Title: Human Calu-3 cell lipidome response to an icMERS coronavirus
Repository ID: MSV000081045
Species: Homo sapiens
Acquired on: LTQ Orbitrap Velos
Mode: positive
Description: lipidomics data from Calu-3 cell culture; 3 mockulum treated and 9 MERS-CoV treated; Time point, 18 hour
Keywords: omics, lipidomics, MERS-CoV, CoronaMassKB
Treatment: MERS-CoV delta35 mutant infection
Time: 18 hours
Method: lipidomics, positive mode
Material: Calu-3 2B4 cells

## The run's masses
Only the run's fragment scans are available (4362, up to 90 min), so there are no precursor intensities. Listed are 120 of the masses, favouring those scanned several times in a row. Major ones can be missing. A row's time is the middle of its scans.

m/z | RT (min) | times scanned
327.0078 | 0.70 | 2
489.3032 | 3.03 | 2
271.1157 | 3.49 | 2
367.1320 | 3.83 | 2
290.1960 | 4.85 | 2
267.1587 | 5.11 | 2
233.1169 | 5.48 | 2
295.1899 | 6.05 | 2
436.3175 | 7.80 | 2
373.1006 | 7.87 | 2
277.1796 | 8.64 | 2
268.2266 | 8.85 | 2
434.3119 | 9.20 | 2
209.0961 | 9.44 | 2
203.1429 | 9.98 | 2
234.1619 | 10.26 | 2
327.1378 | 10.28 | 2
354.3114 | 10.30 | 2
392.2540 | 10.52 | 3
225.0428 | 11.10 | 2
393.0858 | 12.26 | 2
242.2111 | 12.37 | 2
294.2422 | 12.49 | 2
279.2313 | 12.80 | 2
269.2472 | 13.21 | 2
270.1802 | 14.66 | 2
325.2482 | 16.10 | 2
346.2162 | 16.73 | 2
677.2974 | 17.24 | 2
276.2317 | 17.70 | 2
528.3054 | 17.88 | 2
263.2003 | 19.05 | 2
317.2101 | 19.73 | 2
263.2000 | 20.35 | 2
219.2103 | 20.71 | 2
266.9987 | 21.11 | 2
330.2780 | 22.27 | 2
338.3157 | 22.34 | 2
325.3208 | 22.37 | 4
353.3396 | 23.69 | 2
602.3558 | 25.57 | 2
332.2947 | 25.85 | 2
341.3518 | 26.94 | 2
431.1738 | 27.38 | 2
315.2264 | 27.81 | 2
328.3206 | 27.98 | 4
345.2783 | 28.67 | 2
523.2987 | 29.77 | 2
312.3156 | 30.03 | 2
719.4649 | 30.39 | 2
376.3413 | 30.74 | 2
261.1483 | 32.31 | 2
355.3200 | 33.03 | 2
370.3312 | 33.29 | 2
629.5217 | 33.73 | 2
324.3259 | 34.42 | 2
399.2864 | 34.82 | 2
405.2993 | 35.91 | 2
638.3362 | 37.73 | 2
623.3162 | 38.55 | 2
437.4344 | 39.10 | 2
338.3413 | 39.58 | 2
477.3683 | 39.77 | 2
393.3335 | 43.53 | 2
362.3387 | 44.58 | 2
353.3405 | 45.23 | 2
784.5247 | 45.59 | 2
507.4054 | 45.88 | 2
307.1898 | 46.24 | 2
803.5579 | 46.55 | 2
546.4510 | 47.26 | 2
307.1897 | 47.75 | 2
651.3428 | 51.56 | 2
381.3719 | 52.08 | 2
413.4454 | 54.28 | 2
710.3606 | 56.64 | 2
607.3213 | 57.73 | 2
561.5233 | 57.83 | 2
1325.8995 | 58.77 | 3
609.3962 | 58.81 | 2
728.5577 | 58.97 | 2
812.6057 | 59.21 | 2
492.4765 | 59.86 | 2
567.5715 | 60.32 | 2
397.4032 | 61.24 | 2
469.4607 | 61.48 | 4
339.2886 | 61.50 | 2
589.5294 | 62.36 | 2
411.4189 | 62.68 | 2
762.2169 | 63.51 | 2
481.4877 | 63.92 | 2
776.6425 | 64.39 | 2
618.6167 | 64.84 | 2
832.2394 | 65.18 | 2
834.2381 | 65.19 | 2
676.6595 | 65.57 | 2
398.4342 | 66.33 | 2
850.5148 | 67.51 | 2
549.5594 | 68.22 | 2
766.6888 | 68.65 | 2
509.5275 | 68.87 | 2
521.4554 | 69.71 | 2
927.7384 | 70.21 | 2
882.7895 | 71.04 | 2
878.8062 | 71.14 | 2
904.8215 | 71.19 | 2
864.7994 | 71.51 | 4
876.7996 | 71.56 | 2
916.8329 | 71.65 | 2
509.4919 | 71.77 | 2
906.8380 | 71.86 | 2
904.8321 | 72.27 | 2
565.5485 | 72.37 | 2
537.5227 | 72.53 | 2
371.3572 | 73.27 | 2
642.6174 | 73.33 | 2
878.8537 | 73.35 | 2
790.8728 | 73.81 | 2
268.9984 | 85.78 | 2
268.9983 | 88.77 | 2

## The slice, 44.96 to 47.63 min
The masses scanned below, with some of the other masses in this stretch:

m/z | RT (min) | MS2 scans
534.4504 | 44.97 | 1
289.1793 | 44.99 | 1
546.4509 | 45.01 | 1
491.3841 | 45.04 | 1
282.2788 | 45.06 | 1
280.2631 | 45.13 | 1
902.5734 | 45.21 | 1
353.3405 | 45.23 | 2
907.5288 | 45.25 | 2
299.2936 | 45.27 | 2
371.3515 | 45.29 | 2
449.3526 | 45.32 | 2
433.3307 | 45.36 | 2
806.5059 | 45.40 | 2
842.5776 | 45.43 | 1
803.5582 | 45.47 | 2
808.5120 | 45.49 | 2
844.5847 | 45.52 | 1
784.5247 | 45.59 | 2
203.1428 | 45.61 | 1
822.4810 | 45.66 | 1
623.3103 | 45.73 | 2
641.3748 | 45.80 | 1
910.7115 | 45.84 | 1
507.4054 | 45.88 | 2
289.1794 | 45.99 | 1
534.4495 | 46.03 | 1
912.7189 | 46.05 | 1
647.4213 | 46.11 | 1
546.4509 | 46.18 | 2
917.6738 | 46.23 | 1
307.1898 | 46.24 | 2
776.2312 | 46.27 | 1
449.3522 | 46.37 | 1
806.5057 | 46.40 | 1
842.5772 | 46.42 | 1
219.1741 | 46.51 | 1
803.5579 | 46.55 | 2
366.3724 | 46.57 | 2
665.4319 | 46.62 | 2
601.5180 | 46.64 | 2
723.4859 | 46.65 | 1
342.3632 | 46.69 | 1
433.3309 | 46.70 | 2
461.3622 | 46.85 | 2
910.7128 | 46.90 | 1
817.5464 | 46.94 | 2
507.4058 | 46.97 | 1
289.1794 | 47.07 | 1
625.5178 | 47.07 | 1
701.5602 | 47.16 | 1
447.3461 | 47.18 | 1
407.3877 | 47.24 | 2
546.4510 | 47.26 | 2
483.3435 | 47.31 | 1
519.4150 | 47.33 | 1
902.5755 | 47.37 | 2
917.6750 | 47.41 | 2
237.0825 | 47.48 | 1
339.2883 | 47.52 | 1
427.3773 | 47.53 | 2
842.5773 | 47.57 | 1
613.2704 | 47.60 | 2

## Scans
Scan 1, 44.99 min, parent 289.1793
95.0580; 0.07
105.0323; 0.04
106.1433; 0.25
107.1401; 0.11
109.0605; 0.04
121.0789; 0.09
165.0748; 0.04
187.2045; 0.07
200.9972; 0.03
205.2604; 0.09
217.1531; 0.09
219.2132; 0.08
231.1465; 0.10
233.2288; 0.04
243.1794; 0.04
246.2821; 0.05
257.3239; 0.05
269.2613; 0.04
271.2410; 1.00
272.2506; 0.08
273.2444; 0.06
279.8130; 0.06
Composition C18H25O3+; not identified further. A better scan would help confirm this. Some main peaks are unassigned, so the spectrum may be mixed.

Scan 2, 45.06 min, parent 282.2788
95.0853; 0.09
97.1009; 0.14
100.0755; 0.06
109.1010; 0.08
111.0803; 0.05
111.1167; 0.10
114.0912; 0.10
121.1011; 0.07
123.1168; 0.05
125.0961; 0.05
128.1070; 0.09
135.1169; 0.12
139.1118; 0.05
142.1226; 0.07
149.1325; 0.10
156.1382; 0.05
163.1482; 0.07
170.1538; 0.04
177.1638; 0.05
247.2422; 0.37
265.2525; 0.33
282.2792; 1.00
FA 18:1 amide, C18H35NO, [M+H]+ (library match).
Annotated peaks:
95.0853 C7H11+
97.1009 C7H13+
100.0755 C5H10NO+
109.1010 C8H13+
111.0803 C7H11O+
111.1167 C8H15+
114.0912 C6H12NO+
121.1011 C9H13+
123.1168 C9H15+
125.0961 C8H13O+
128.1070 C7H14NO+
135.1169 C10H15+
139.1118 C9H15O+
142.1226 C8H16NO+
149.1325 C11H17+
156.1382 C9H18NO+
170.1538 C10H20NO+
247.2422 C18H31+
265.2525 C18H33O+
282.2792 C18H36NO+ (precursor)

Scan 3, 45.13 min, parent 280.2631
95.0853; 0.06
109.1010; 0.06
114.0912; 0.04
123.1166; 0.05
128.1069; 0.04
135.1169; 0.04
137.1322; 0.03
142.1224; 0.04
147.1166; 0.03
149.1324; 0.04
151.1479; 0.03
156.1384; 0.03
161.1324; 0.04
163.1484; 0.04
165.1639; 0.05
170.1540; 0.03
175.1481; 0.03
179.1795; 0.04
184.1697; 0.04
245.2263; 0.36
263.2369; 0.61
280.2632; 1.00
Composition C18H34NO+; not identified further.
Annotated peaks:
95.0853 C7H11+
109.1010 C8H13+
114.0912 C6H12NO+
123.1166 C9H15+
128.1069 C7H14NO+
135.1169 C10H15+
137.1322 C10H17+
142.1224 C8H16NO+
147.1166 C11H15+
149.1324 C11H17+
151.1479 C11H19+
156.1384 C9H18NO+
163.1484 C12H19+
165.1639 C12H21+
170.1540 C10H20NO+
179.1795 C13H23+
184.1697 C11H22NO+
245.2263 C18H29+
263.2369 C18H31O+
280.2632 C18H34NO+ (precursor)

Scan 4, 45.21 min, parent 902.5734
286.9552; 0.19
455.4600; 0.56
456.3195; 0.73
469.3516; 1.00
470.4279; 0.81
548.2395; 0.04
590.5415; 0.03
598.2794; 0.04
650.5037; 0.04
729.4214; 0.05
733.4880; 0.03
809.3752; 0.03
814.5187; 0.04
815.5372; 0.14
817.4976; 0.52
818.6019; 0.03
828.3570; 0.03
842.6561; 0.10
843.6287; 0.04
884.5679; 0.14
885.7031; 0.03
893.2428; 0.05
Lipid PI 38:5 (C47H81O13P, [M+NH4]+); chains and positions are not fixed. This ion alone may not settle the call.
Annotated peaks:
455.4600 C33H59+
469.3516 C27H49O6+

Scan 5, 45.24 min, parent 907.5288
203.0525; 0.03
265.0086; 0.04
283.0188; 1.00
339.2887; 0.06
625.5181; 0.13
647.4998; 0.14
Elutes with scan 4, and the two masses fit one molecule, C47H81O13P, as [M+NH4]+ there and [M+Na]+ here. So this ion is probably C47H81NaO13P+.
Annotated peaks:
283.0188 C6H13NaO9P+
339.2887 C21H39O3+

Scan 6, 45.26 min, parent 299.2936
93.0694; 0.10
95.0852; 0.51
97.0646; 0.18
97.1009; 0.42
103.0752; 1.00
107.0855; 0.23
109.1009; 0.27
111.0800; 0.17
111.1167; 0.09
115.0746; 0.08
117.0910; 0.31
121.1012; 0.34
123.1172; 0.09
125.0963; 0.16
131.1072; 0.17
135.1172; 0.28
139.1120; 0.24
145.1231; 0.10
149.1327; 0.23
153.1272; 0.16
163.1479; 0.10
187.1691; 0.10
Composition C19H39O2+; not identified further.
Annotated peaks:
93.0694 C7H9+
95.0852 C7H11+
97.0646 C6H9O+
97.1009 C7H13+
103.0752 C5H11O2+
107.0855 C8H11+
109.1009 C8H13+
111.0800 C7H11O+
111.1167 C8H15+
115.0746 C6H11O2+
117.0910 C6H13O2+
121.1012 C9H13+
123.1172 C9H15+
125.0963 C8H13O+
131.1072 C7H15O2+
135.1172 C10H15+
139.1120 C9H15O+
145.1231 C8H17O2+
149.1327 C11H17+
153.1272 C10H17O+
163.1479 C12H19+
187.1691 C11H23O2+

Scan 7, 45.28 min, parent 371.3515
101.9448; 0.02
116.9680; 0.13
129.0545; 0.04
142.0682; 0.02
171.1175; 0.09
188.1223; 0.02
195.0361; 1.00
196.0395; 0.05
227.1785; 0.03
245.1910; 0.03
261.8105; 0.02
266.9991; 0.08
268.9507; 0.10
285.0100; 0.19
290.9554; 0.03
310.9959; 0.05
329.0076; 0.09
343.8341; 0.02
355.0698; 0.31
Tentative composition C23H47O3+. This ion alone may not settle the call. Some main peaks are unassigned, so the spectrum may be mixed.

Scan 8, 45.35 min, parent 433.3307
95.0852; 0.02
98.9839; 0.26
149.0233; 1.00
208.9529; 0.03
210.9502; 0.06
Tentative composition C27H45O4+.
Ranked candidates for C27H44O4 [M+H]+:
0.16 2-O-decyl 1-O-nonyl benzene-1,2-dicarboxylate, CCCCCCCCCCOC(=O)c1ccccc1C(=O)OCCCCCCCCC
0.84 none of these
Annotated peaks:
149.0233 C8H5O3+

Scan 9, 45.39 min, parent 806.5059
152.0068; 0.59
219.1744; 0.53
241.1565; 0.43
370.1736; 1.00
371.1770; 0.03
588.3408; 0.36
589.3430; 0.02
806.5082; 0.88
Tentatively Irganox 3114, CC(C)(C)c1cc(Cn2c(=O)n(Cc3cc(C(C)(C)C)c(O)c(C(C)(C)C)c3)c(=O)n(Cc3cc(C(C)(C)C)c(O)c(C(C)(C)C)c3)c2=O)cc(C(C)(C)C)c1O (C48H69N3O6, [M+Na]+). Class: Benzene and substituted derivatives.
Ranked candidates for C48H69N3O6 [M+Na]+:
0.51 Irganox 3114, CC(C)(C)c1cc(Cn2c(=O)n(Cc3cc(C(C)(C)C)c(O)c(C(C)(C)C)c3)c(=O)n(Cc3cc(C(C)(C)C)c(O)c(C(C)(C)C)c3)c2=O)cc(C(C)(C)C)c1O
0.49 none of these
Annotated peaks:
152.0068 C3H3N3NaO3+
219.1744 C15H23O+
241.1565 C15H22NaO+
370.1736 C18H25N3NaO4+
806.5082 C48H69N3NaO6+ (precursor)

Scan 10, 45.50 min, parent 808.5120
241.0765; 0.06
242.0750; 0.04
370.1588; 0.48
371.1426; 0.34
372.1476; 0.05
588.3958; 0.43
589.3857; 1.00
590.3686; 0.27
Tentative composition C48H69N3NaO6+. What was isolated is the M+2 isotope of that ion.

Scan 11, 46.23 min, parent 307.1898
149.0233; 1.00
Composition C18H27O4+; not identified further.
Annotated peaks:
149.0233 C8H5O3+

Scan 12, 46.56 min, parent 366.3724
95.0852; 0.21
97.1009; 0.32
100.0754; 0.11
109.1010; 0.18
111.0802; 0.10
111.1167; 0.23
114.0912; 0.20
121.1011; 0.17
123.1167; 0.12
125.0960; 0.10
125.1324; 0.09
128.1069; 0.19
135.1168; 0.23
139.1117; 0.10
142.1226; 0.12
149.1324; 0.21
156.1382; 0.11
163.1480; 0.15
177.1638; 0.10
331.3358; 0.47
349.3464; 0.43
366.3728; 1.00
Ion C24H48NO+, likely [M+H]+ of C24H47NO; structure open.
Annotated peaks:
95.0852 C7H11+
97.1009 C7H13+
100.0754 C5H10NO+
109.1010 C8H13+
111.0802 C7H11O+
111.1167 C8H15+
114.0912 C6H12NO+
121.1011 C9H13+
123.1167 C9H15+
125.0960 C8H13O+
125.1324 C9H17+
128.1069 C7H14NO+
135.1168 C10H15+
139.1117 C9H15O+
142.1226 C8H16NO+
149.1324 C11H17+
156.1382 C9H18NO+
163.1480 C12H19+
177.1638 C13H21+
331.3358 C24H43+
349.3464 C24H45O+
366.3728 C24H48NO+ (precursor)

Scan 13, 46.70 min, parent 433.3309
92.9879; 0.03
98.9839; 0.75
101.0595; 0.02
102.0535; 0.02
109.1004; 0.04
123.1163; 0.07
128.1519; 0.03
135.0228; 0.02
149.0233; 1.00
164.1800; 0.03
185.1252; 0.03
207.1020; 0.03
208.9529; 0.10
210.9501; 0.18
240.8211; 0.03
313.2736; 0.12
Tentative composition C27H45O4+.
Ranked candidates for C27H44O4 [M+H]+:
0.16 2-O-decyl 1-O-nonyl benzene-1,2-dicarboxylate, CCCCCCCCCCOC(=O)c1ccccc1C(=O)OCCCCCCCCC
0.84 none of these
Annotated peaks:
109.1004 C8H13+
123.1163 C9H15+
149.0233 C8H5O3+
313.2736 C19H37O3+

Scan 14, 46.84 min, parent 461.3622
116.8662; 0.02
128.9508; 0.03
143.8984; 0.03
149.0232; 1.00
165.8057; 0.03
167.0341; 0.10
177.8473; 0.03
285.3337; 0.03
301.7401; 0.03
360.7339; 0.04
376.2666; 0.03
Ion C29H49O4+, likely [M+H]+ of C29H48O4; structure open. A better scan would help confirm this.
Ranked candidates for C29H48O4 [M+H]+:
0.22 1-O-decyl 2-O-undecyl benzene-1,2-dicarboxylate, CCCCCCCCCCCOC(=O)c1ccccc1C(=O)OCCCCCCCCCC
0.04 CCCCCCCCCCCCCCOC(=O)c1ccccc1C(=O)OC(C(C)C)C(C)C
0.03 2-O-heptan-2-yl 1-O-tetradecyl benzene-1,2-dicarboxylate, CCCCCCCCCCCCCCOC(=O)c1ccccc1C(=O)OC(C)CCCCC
0.03 1-O-decyl 2-O-(9-methyldecyl) benzene-1,2-dicarboxylate, CCCCCCCCCCOC(=O)c1ccccc1C(=O)OCCCCCCCCC(C)C
0.68 none of these
Annotated peaks:
149.0232 C8H5O3+
167.0341 C8H7O4+

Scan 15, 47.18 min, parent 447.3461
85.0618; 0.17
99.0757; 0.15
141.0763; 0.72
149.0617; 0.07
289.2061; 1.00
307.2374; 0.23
Tentative composition C28H47O4+. A better scan would help confirm this. Some main peaks are unassigned, so the spectrum may be mixed.

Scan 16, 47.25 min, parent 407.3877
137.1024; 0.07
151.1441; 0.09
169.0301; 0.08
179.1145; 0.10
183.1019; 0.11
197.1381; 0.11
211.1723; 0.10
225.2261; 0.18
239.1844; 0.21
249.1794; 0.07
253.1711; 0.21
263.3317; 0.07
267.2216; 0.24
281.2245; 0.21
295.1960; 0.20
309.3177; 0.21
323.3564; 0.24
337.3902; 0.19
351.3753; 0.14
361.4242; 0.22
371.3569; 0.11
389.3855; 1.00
Tentative composition C27H51O2+. Some main peaks are unassigned, so the spectrum may be mixed.

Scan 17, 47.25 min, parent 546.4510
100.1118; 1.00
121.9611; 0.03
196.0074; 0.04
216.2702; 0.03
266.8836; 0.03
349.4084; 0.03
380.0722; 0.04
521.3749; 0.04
Tentative composition C34H60NO4+.
Annotated peaks:
100.1118 C6H14N+

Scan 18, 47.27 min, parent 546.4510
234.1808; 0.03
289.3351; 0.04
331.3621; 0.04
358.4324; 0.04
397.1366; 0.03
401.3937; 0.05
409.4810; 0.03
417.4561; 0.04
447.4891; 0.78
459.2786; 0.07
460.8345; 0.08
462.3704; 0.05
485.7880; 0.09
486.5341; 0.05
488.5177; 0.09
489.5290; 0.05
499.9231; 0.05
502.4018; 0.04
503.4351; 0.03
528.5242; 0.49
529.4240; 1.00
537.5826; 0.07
Tentative composition C34H60NO4+.

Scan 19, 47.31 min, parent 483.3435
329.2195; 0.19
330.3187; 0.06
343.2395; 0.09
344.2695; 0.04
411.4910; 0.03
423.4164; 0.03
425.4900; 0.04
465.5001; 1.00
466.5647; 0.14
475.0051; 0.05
Composition C29H48NaO4+; not identified further. A better scan would help confirm this.

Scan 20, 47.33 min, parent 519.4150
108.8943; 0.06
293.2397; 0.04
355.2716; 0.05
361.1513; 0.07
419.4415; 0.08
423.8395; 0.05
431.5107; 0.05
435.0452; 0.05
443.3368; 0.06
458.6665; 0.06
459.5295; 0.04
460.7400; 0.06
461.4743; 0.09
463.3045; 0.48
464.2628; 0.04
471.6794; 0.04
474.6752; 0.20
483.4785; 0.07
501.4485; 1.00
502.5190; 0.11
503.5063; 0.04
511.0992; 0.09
Tentative composition C31H55N2O4+. A better scan would help confirm this. Some main peaks are unassigned, so the spectrum may be mixed.

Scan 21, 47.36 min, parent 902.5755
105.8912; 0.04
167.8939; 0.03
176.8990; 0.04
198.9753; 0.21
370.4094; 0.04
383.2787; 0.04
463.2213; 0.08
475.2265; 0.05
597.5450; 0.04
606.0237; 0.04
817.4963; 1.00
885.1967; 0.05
Tentative composition C47H85NO13P+. A better scan would help confirm this.

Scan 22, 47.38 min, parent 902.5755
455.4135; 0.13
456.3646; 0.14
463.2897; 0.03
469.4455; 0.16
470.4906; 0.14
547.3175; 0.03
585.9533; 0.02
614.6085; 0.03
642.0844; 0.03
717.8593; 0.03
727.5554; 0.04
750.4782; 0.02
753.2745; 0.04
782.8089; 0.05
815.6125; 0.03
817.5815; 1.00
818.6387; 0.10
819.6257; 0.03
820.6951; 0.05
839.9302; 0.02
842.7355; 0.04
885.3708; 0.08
Tentative composition C47H85NO13P+. A better scan would help confirm this.
Annotated peaks:
455.4135 C31H53NO+•
817.5815 C44H84NO10P+•

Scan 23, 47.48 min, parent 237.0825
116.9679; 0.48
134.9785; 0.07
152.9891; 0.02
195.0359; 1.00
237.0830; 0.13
Likely inorganic or metal-containing ion.

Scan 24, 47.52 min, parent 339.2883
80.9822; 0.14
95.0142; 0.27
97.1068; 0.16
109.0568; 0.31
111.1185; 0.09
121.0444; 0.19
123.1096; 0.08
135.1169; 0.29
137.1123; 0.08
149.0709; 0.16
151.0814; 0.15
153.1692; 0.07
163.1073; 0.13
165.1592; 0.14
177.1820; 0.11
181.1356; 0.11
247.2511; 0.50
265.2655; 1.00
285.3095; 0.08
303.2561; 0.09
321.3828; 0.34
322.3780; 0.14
Tentative composition C21H39O3+. A better scan would help confirm this.

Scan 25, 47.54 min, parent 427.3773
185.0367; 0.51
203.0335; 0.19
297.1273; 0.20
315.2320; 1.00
Composition C26H51O4+; not identified further. A better scan would help confirm this. Some main peaks are unassigned, so the spectrum may be mixed.

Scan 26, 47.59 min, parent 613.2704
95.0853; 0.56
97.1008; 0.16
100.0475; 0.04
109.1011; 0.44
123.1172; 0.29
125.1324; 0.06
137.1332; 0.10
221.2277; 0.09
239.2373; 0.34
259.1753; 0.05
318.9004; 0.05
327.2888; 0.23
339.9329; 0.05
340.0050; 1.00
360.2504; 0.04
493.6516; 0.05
Low-mass fragments fit 125.1324 C9H17+, 123.1172 C9H15+, 109.1011 C8H13+, 97.1008 C7H13+, 95.0853 C7H11+. Tentative formulas, best first: C27H41N4O12+, score 0.09. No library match.

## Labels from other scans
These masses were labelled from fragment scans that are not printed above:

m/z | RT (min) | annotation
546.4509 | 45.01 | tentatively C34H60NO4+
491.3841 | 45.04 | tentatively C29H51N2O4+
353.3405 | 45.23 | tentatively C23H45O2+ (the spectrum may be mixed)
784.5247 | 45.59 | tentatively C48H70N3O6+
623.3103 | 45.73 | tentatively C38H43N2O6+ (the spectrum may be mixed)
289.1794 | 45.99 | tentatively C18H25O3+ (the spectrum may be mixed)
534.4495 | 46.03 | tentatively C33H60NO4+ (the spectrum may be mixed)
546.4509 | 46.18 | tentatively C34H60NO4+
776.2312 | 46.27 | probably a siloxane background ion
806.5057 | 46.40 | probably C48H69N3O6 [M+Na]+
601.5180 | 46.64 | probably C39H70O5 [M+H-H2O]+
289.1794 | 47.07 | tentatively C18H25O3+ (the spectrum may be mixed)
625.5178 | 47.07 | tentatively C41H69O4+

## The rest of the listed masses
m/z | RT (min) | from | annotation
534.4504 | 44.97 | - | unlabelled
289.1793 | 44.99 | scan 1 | probably C18H25O3+ (the spectrum may be mixed)
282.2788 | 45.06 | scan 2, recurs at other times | putatively FA 18:1 amide, C18H35NO [M+H]+, usually a lab contaminant (perhaps background, or a peak's tail)
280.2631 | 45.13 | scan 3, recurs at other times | C18H34NO+ (perhaps background, or a peak's tail)
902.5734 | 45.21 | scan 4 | likely PI 38:5, C47H81O13P [M+NH4]+
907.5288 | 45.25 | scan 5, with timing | probably [M+Na]+ of the molecule that gives 902.5734 (likely PI 38:5)
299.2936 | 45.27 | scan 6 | C19H39O2+
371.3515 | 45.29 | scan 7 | tentatively C23H47O3+ (the spectrum may be mixed)
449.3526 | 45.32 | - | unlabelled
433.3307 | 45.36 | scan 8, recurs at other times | tentatively C27H45O4+ (perhaps background, or a peak's tail)
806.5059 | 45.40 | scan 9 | tentatively Irganox 3114, C48H69N3O6 [M+Na]+, usually a lab contaminant
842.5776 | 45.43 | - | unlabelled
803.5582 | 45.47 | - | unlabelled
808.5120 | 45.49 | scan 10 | perhaps an isotope peak of C48H69N3NaO6+
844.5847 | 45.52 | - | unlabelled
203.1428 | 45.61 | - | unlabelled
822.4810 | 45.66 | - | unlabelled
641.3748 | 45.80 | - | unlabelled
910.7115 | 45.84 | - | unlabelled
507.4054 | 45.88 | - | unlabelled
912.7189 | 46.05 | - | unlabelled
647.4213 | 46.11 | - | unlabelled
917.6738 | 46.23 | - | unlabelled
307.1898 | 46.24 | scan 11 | C18H27O4+
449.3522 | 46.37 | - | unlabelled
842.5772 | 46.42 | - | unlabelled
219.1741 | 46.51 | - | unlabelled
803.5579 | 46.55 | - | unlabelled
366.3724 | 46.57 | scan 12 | probably C24H47NO [M+H]+
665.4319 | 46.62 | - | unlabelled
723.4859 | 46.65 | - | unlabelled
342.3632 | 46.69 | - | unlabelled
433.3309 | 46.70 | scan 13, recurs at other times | tentatively C27H45O4+ (perhaps background, or a peak's tail)
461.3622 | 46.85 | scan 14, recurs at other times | probably C29H48O4 [M+H]+ (perhaps background, or a peak's tail)
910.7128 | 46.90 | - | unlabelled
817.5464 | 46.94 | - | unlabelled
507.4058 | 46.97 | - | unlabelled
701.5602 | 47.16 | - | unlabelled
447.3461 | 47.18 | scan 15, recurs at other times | tentatively C28H47O4+ (the spectrum may be mixed) (perhaps background, or a peak's tail)
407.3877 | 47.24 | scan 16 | tentatively C27H51O2+ (the spectrum may be mixed)
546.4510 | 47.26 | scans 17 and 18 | tentatively C34H60NO4+
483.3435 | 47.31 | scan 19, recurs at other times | probably C29H48NaO4+ (perhaps background, or a peak's tail)
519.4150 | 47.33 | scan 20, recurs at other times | tentatively C31H55N2O4+ (the spectrum may be mixed) (perhaps background, or a peak's tail)
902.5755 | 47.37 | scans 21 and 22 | tentatively C47H85NO13P+
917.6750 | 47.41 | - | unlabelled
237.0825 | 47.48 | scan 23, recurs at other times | probably an inorganic or metal-containing ion (perhaps background, or a peak's tail)
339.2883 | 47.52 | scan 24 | tentatively C21H39O3+
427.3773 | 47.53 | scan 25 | probably C26H51O4+ (the spectrum may be mixed)
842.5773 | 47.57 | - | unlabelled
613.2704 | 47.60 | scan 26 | unlabelled

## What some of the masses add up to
- At 45.21 min, 2 masses probably come from one molecule, likely PI 38:5 (C47H81O13P): 902.5734 [M+NH4]+ and 907.5288 [M+Na]+.